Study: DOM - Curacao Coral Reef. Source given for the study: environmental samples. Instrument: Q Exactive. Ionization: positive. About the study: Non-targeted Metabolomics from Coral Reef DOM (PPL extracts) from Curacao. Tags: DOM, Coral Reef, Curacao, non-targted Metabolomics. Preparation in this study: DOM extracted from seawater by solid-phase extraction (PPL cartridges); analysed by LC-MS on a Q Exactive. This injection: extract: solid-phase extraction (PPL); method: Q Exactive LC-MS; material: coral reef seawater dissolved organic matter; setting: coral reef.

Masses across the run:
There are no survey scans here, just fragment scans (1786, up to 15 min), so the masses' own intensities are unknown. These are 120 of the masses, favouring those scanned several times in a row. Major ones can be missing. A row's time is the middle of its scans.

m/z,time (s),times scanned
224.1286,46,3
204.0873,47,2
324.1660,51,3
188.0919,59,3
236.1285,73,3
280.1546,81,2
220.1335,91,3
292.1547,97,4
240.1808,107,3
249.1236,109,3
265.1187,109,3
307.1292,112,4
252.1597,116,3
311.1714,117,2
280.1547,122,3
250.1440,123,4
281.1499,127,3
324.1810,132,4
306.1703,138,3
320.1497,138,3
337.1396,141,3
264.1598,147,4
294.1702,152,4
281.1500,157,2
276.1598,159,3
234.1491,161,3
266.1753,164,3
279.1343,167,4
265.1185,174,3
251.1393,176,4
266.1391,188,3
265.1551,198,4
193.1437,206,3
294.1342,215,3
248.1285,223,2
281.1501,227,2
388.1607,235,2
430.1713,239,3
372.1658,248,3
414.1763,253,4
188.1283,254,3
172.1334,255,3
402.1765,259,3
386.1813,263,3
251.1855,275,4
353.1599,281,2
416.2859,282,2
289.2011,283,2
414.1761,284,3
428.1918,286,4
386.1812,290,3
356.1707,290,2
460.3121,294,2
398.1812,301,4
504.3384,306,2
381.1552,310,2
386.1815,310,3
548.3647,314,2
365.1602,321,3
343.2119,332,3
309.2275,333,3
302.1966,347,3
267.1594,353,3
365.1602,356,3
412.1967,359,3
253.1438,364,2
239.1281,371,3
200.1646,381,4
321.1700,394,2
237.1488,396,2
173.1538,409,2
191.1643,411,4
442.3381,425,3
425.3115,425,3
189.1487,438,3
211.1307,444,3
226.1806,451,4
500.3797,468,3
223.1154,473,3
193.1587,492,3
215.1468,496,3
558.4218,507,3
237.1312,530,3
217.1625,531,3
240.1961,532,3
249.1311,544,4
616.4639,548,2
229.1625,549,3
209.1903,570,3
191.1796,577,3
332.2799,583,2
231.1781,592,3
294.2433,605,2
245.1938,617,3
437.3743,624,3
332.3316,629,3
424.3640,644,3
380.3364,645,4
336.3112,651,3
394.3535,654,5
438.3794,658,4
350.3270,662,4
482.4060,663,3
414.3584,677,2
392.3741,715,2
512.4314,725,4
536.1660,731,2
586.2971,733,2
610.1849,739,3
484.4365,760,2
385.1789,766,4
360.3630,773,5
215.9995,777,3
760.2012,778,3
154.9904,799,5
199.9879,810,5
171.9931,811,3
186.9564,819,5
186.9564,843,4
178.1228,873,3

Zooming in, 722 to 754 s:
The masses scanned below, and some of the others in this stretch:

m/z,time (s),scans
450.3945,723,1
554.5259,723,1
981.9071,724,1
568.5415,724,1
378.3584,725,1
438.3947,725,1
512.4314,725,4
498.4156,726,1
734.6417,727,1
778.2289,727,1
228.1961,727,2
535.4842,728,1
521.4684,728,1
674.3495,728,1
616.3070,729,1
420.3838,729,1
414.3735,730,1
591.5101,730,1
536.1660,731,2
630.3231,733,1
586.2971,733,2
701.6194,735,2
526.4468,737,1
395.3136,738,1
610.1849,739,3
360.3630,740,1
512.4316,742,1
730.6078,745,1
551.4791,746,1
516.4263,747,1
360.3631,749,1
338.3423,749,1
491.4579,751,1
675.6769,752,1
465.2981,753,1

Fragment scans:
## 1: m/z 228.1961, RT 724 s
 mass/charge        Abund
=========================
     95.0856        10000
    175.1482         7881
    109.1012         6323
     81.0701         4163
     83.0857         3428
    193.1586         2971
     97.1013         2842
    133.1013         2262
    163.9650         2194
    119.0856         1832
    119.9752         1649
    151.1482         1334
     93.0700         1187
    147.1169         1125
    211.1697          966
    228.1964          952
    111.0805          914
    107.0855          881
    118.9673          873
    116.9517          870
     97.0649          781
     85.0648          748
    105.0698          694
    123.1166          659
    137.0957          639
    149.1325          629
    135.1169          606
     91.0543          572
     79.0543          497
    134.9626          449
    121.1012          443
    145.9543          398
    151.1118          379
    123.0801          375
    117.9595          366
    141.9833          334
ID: Ion formula C13H26NO2+; adduct and structure open. Estimated probability 1.00.
Assigned peaks: 228.1964: C13H26NO2+ precursor | 211.1697: C13H23O2+ loss of NH3 | 193.1586: C13H21O+ loss of H2O + NH3 | 175.1482: C13H19+ loss of 2 H2O + NH3 | 151.1482: C11H19+ loss of C2H7NO2 | 149.1325: C11H17+ | 147.1169: C11H15+ | 135.1169: C10H15+ | 133.1013: C10H13+ | 123.1166: C9H15+ | 121.1012: C9H13+ | 119.0856: C9H11+ | 111.0805: C7H11O+ | 109.1012: C8H13+ | 107.0855: C8H11+ | 105.0698: C8H9+ | 97.1013: C7H13+ | 97.0649: C6H9O+ | 95.0856: C7H11+ | 93.0700: C7H9+ | 91.0543: C7H7+ | 85.0648: C5H9O+ | 83.0857: C6H11+ | 81.0701: C6H9+ | 79.0543: C6H7+

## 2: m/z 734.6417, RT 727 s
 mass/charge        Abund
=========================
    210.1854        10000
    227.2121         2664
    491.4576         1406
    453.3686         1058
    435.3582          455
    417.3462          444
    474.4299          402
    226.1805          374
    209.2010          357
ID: Formula candidates: C44H84N3O5+ 0.25. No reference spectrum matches.

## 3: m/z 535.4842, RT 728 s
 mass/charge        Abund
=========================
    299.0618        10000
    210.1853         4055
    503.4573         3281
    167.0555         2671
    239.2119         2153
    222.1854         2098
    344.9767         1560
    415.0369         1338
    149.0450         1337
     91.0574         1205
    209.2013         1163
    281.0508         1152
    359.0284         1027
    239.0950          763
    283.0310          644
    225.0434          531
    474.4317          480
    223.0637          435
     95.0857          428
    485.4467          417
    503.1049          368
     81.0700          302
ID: Neutral losses: CH4O to 503.4573. Low-mass fragments fit 149.0450 C5H9O5+. No confident formula. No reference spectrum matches.

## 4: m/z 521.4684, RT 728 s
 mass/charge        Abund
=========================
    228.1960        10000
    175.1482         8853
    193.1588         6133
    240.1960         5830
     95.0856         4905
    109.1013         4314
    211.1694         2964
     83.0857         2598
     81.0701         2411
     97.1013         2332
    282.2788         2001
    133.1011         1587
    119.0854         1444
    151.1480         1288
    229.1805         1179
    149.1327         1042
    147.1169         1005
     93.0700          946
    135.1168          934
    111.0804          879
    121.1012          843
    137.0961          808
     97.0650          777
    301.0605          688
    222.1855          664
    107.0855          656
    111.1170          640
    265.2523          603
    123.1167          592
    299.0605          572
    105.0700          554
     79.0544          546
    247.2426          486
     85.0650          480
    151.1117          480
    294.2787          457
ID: Ion formula probably C32H61N2O3+. Estimated probability 0.54.
Assigned peaks: 294.2787: C19H36NO+ | 282.2788: C18H36NO+ | 265.2523: C18H33O+ | 247.2426: C18H31+ | 240.1960: C14H26NO2+ | 229.1805: C13H25O3+ | 228.1960: C13H26NO2+ | 222.1855: C14H24NO+ | 211.1694: C13H23O2+ | 193.1588: C13H21O+ | 175.1482: C13H19+ | 151.1480: C11H19+ | 151.1117: C10H15O+ | 149.1327: C11H17+ | 147.1169: C11H15+ | 137.0961: C9H13O+ | 135.1168: C10H15+ | 133.1011: C10H13+ | 123.1167: C9H15+ | 121.1012: C9H13+ | 119.0854: C9H11+ | 111.1170: C8H15+ | 111.0804: C7H11O+ | 109.1013: C8H13+ | 107.0855: C8H11+ | 105.0700: C8H9+ | 97.1013: C7H13+ | 97.0650: C6H9O+ | 95.0856: C7H11+ | 93.0700: C7H9+ | 85.0650: C5H9O+ | 83.0857: C6H11+ | 81.0701: C6H9+ | 79.0544: C6H7+

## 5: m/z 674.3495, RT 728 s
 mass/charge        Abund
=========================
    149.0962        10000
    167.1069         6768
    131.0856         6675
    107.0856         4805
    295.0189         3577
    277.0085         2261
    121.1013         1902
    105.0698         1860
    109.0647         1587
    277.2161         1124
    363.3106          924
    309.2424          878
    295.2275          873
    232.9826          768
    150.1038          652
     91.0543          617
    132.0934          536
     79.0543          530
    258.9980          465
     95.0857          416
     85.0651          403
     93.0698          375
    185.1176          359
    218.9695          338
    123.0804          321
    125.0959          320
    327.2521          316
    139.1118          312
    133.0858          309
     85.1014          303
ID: Low-mass fragments fit 167.1069 C10H15O2+, 149.0962 C10H13O+, 131.0856 C10H11+, 121.1013 C9H13+, 109.0647 C7H9O+, 107.0856 C8H11+, 105.0698 C8H9+, 91.0543 C7H7+, 79.0543 C6H7+. No confident formula. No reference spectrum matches.

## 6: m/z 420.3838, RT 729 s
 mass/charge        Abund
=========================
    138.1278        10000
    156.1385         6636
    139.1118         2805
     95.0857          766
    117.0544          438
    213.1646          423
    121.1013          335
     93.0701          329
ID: Ion formula C27H50NO2+; adduct and structure open. Estimated probability 0.97.
Assigned peaks: 213.1646: C16H21+ | 156.1385: C9H18NO+ | 139.1118: C9H15O+ | 138.1278: C9H16N+ | 95.0857: C7H11+

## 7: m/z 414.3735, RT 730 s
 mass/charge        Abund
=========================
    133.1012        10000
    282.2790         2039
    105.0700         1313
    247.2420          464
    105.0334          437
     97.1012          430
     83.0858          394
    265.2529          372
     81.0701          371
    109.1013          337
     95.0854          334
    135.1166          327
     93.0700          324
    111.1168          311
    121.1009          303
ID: C28H48NO+; most likely C28H47NO as [M+H]+. No structure assigned. Estimated probability 0.73.
Assigned peaks: 282.2790: C18H36NO+ | 247.2420: C18H31+ | 133.1012: C10H13+ | 105.0700: C8H9+ | 105.0334: C7H5O+ | 97.1012: C7H13+

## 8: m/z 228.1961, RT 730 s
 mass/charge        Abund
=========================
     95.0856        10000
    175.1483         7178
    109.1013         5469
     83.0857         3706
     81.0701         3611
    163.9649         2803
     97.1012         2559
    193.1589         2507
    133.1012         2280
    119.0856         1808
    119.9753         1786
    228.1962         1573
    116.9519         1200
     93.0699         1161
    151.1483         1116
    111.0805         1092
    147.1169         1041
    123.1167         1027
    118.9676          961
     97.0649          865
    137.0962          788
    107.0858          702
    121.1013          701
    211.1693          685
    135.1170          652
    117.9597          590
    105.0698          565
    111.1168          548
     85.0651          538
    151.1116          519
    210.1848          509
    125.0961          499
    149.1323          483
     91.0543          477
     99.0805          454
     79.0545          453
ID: Ion formula C13H26NO2+; adduct and structure open. Estimated probability 1.00. Likely class: Fatty Acyls.
Assigned peaks: 228.1962: C13H26NO2+ precursor | 211.1693: C13H23O2+ loss of NH3 | 210.1848: C13H24NO+ loss of H2O | 193.1589: C13H21O+ loss of H2O + NH3 | 175.1483: C13H19+ loss of 2 H2O + NH3 | 151.1483: C11H19+ loss of C2H7NO2 | 151.1116: C10H15O+ | 149.1323: C11H17+ | 147.1169: C11H15+ | 135.1170: C10H15+ | 133.1012: C10H13+ | 125.0961: C8H13O+ | 123.1167: C9H15+ | 121.1013: C9H13+ | 119.0856: C9H11+ | 111.1168: C8H15+ | 111.0805: C7H11O+ | 109.1013: C8H13+ | 107.0858: C8H11+ | 105.0698: C8H9+ | 99.0805: C6H11O+ | 97.1012: C7H13+ | 97.0649: C6H9O+ | 95.0856: C7H11+ | 93.0699: C7H9+ | 91.0543: C7H7+ | 85.0651: C5H9O+ | 83.0857: C6H11+ | 81.0701: C6H9+ | 79.0545: C6H7+

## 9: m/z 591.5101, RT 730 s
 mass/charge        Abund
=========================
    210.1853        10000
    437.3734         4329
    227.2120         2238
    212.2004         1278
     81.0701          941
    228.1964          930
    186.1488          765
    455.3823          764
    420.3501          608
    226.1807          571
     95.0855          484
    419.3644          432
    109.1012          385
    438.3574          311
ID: Ion formula probably C36H67N2O4+. Estimated probability 0.68.
Assigned peaks: 437.3734: C26H49N2O3+ | 419.3644: C26H47N2O2+ | 228.1964: C13H26NO2+ | 227.2120: C13H27N2O+ | 226.1807: C13H24NO2+ | 212.2004: C13H26NO+ | 210.1853: C13H24NO+ | 186.1488: C10H20NO2+ | 95.0855: C7H11+ | 81.0701: C6H9+

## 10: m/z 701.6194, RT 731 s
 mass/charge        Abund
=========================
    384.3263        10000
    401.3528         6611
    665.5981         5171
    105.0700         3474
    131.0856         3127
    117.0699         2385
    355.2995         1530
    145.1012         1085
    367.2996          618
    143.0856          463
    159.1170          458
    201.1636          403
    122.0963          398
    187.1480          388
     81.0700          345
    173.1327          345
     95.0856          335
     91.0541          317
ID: [M+H]+ of C44H80N2O4; a weak lead is CCCCCCC(O)CCCCCCCCCCC(=O)NCc1cccc(CNC(=O)CCCCCCCCCCC(O)CCCCCC)c1 or something close to it. Estimated probability 0.53.
Assigned peaks: 665.5981: C44H77N2O2+ loss of 2 H2O | 401.3528: C26H45N2O+ | 384.3263: C26H42NO+ | 367.2996: C26H39O+ | 355.2995: C25H39O+ | 201.1636: C15H21+ | 159.1170: C12H15+ | 145.1012: C11H13+ | 143.0856: C11H11+ | 131.0856: C10H11+ | 117.0699: C9H9+ | 105.0700: C8H9+

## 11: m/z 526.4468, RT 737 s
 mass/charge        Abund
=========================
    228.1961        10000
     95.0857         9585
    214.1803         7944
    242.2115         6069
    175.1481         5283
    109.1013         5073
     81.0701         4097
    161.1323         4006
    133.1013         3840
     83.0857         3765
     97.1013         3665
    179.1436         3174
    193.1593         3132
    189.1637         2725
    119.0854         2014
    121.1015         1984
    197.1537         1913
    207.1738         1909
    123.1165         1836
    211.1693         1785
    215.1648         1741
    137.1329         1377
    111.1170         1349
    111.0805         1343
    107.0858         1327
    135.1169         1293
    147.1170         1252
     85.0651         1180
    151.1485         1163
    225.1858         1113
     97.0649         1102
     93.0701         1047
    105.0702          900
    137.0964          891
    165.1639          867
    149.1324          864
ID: Ion formula C31H60NO5+; adduct and structure open. A better scan would help confirm this. Estimated probability 0.95.
Assigned peaks: 242.2115: C14H28NO2+ | 228.1961: C13H26NO2+ | 225.1858: C14H25O2+ | 215.1648: C12H23O3+ | 214.1803: C12H24NO2+ | 211.1693: C13H23O2+ | 207.1738: C14H23O+ | 197.1537: C12H21O2+ | 193.1593: C13H21O+ | 189.1637: C14H21+ | 179.1436: C12H19O+ | 175.1481: C13H19+ | 165.1639: C12H21+ | 161.1323: C12H17+ | 151.1485: C11H19+ | 149.1324: C11H17+ | 147.1170: C11H15+ | 137.1329: C10H17+ | 137.0964: C9H13O+ | 135.1169: C10H15+ | 133.1013: C10H13+ | 123.1165: C9H15+ | 121.1015: C9H13+ | 119.0854: C9H11+ | 111.1170: C8H15+ | 111.0805: C7H11O+ | 109.1013: C8H13+ | 107.0858: C8H11+ | 105.0702: C8H9+ | 97.1013: C7H13+ | 97.0649: C6H9O+ | 95.0857: C7H11+ | 93.0701: C7H9+ | 85.0651: C5H9O+ | 83.0857: C6H11+ | 81.0701: C6H9+

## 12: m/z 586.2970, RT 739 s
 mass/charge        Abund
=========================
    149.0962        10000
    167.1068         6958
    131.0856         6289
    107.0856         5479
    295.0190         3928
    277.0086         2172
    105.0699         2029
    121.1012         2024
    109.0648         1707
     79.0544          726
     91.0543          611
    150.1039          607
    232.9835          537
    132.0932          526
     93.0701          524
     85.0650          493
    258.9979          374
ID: Low-mass fragments fit 149.0962 C10H13O+, 131.0856 C10H11+, 121.1012 C9H13+, 109.0648 C7H9O+, 107.0856 C8H11+, 105.0699 C8H9+, 93.0701 C7H9+, 91.0543 C7H7+, 79.0544 C6H7+. Formula candidates: C27H44N3O11+ 0.29. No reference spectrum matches.

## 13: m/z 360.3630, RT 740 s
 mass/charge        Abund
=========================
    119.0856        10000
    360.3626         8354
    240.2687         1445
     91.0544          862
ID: Ion formula C25H46N+; adduct and structure open. Estimated probability 1.00. Likely class: Benzene and substituted derivatives.
Assigned peaks: 360.3626: C25H46N+ precursor | 240.2687: C16H34N+ | 119.0856: C9H11+ | 91.0544: C7H7+

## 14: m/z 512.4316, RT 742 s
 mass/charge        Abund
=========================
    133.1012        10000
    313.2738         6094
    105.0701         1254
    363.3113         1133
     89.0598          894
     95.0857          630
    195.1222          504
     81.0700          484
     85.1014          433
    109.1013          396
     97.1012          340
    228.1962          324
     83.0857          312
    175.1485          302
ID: Ion formula probably C30H58NO5+. Estimated probability 0.83.
Assigned peaks: 363.3113: C20H43O5+ | 313.2738: C19H37O3+ | 195.1222: C8H19O5+ | 133.1012: C10H13+ | 105.0701: C8H9+ | 95.0857: C7H11+ | 85.1014: C6H13+ | 81.0700: C6H9+

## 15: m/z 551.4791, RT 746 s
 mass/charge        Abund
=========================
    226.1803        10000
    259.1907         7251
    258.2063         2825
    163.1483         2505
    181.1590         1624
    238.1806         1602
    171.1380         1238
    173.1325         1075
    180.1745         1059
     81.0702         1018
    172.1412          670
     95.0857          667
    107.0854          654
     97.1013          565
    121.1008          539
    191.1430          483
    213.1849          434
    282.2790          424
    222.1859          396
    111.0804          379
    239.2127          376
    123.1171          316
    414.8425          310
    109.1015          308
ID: Ion formula probably C33H63N2O4+. Estimated probability 0.54.
Assigned peaks: 282.2790: C18H36NO+ | 259.1907: C14H27O4+ | 258.2063: C14H28NO3+ | 238.1806: C14H24NO2+ | 226.1803: C13H24NO2+ | 213.1849: C13H25O2+ | 191.1430: C13H19O+ | 181.1590: C12H21O+ | 180.1745: C12H22N+ | 173.1325: C13H17+ | 171.1380: C10H19O2+ | 163.1483: C12H19+ | 121.1008: C9H13+ | 107.0854: C8H11+ | 97.1013: C7H13+ | 95.0857: C7H11+ | 81.0702: C6H9+

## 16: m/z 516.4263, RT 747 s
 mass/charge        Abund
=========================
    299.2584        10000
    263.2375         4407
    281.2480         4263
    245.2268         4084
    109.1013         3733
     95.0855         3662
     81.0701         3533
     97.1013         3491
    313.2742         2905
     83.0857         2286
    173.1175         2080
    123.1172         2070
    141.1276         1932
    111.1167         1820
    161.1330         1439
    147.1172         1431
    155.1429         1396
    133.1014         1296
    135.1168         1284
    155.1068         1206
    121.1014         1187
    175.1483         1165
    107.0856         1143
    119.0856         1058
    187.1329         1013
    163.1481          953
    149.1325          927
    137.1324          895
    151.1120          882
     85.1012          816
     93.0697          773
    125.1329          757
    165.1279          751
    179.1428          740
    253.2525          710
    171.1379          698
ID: C29H58NO6+; most likely C29H54O6 as [M+NH4]+. No structure assigned. Estimated probability 0.97.
Assigned peaks: 313.2742: C19H37O3+ | 299.2584: C18H35O3+ | 281.2480: C18H33O2+ | 263.2375: C18H31O+ | 253.2525: C17H33O+ | 245.2268: C18H29+ | 187.1329: C10H19O3+ | 179.1428: C12H19O+ | 175.1483: C13H19+ | 173.1175: C9H17O3+ | 171.1379: C10H19O2+ | 165.1279: C11H17O+ | 163.1481: C12H19+ | 161.1330: C12H17+ | 155.1429: C10H19O+ | 155.1068: C9H15O2+ | 151.1120: C10H15O+ | 149.1325: C11H17+ | 147.1172: C11H15+ | 141.1276: C9H17O+ | 137.1324: C10H17+ | 135.1168: C10H15+ | 133.1014: C10H13+ | 125.1329: C9H17+ | 123.1172: C9H15+ | 121.1014: C9H13+ | 119.0856: C9H11+ | 111.1167: C8H15+ | 109.1013: C8H13+ | 107.0856: C8H11+ | 97.1013: C7H13+ | 95.0855: C7H11+ | 93.0697: C7H9+ | 85.1012: C6H13+ | 83.0857: C6H11+ | 81.0701: C6H9+

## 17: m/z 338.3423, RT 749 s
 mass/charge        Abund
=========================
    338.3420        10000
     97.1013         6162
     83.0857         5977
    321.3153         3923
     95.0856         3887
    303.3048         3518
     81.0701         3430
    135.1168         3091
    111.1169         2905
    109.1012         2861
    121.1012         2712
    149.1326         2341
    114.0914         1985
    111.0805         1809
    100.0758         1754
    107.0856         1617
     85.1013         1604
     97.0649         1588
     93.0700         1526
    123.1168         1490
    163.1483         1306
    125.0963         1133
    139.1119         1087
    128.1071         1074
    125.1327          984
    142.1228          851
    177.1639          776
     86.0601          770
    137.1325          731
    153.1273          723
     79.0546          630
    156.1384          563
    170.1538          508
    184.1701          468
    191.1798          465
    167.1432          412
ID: Ion formula C22H44NO+; adduct and structure open. Possibly formed in the source. Estimated probability 1.00.
Assigned peaks: 338.3420: C22H44NO+ precursor | 321.3153: C22H41O+ loss of NH3 | 303.3048: C22H39+ loss of H2O + NH3 | 184.1701: C11H22NO+ | 177.1639: C13H21+ | 170.1538: C10H20NO+ | 167.1432: C11H19O+ | 163.1483: C12H19+ | 156.1384: C9H18NO+ | 153.1273: C10H17O+ | 149.1326: C11H17+ | 142.1228: C8H16NO+ | 139.1119: C9H15O+ | 137.1325: C10H17+ | 135.1168: C10H15+ | 128.1071: C7H14NO+ | 125.1327: C9H17+ | 125.0963: C8H13O+ | 123.1168: C9H15+ | 121.1012: C9H13+ | 114.0914: C6H12NO+ | 111.1169: C8H15+ | 111.0805: C7H11O+ | 109.1012: C8H13+ | 107.0856: C8H11+ | 100.0758: C5H10NO+ | 97.1013: C7H13+ | 97.0649: C6H9O+ | 95.0856: C7H11+ | 93.0700: C7H9+ | 86.0601: C4H8NO+ | 85.1013: C6H13+ | 83.0857: C6H11+ | 81.0701: C6H9+ | 79.0546: C6H7+

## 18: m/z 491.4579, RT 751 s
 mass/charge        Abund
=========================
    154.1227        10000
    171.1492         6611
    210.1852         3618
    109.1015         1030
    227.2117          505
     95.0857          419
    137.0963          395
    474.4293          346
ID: Ion formula C31H59N2O2+; adduct and structure open. Estimated probability 0.94.
Assigned peaks: 227.2117: C13H27N2O+ | 210.1852: C13H24NO+ | 171.1492: C9H19N2O+ | 154.1227: C9H16NO+ | 109.1015: C8H13+ | 95.0857: C7H11+

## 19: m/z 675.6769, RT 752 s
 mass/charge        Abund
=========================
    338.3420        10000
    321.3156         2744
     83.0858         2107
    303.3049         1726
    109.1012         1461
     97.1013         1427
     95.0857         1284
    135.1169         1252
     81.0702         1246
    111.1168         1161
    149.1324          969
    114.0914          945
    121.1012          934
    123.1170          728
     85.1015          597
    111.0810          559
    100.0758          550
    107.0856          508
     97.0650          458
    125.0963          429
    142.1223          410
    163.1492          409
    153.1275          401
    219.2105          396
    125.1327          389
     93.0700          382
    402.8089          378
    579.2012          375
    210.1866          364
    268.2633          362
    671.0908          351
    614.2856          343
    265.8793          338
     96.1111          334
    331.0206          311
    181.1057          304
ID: Ion formula C44H87N2O2+; adduct and structure open. Estimated probability 0.99. Likely class: Fatty Acyls.
Assigned peaks: 338.3420: C22H44NO+ | 321.3156: C22H41O+ | 303.3049: C22H39+ | 163.1492: C12H19+ | 153.1275: C10H17O+ | 149.1324: C11H17+ | 142.1223: C8H16NO+ | 135.1169: C10H15+ | 125.0963: C8H13O+ | 123.1170: C9H15+ | 121.1012: C9H13+ | 114.0914: C6H12NO+ | 111.1168: C8H15+ | 111.0810: C7H11O+ | 109.1012: C8H13+ | 107.0856: C8H11+ | 100.0758: C5H10NO+ | 97.1013: C7H13+ | 97.0650: C6H9O+ | 95.0857: C7H11+ | 85.1015: C6H13+ | 83.0858: C6H11+ | 81.0702: C6H9+

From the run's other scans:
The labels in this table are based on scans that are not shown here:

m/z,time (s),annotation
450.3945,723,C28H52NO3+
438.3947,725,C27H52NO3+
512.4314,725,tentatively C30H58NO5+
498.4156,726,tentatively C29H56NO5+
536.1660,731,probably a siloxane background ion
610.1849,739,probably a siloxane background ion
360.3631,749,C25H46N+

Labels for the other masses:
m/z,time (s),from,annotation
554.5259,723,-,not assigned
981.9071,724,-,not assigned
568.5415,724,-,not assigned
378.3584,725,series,"likely an ethoxylated polymer, in a series with steps of C2H4O"
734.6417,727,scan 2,not assigned
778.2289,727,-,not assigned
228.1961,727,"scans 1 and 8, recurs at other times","C13H26NO2+ (perhaps background, or a peak's tail)"
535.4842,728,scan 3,not assigned
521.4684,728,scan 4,tentatively C32H61N2O3+
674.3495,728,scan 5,not assigned
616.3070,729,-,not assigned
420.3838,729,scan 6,C27H50NO2+
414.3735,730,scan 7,probably C28H47NO [M+H]+
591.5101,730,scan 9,tentatively C36H67N2O4+
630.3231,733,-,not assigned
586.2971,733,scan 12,not assigned
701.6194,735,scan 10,"tentatively CCCCCCC(O)CCCCCCCCCCC(=O)NCc1cccc(CNC(=O)CCCCCCCCCCC(O)CCCCCC)c1 or an isomer, C44H80N2O4 [M+H]+, usually a lab contaminant"
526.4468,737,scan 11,probably C31H60NO5+
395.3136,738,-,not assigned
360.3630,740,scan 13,C25H46N+
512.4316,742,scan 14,tentatively C30H58NO5+
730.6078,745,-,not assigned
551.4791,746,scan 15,tentatively C33H63N2O4+
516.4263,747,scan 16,probably C29H54O6 [M+NH4]+
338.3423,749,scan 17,C22H44NO+
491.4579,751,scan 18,C31H59N2O2+
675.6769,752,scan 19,C44H87N2O2+
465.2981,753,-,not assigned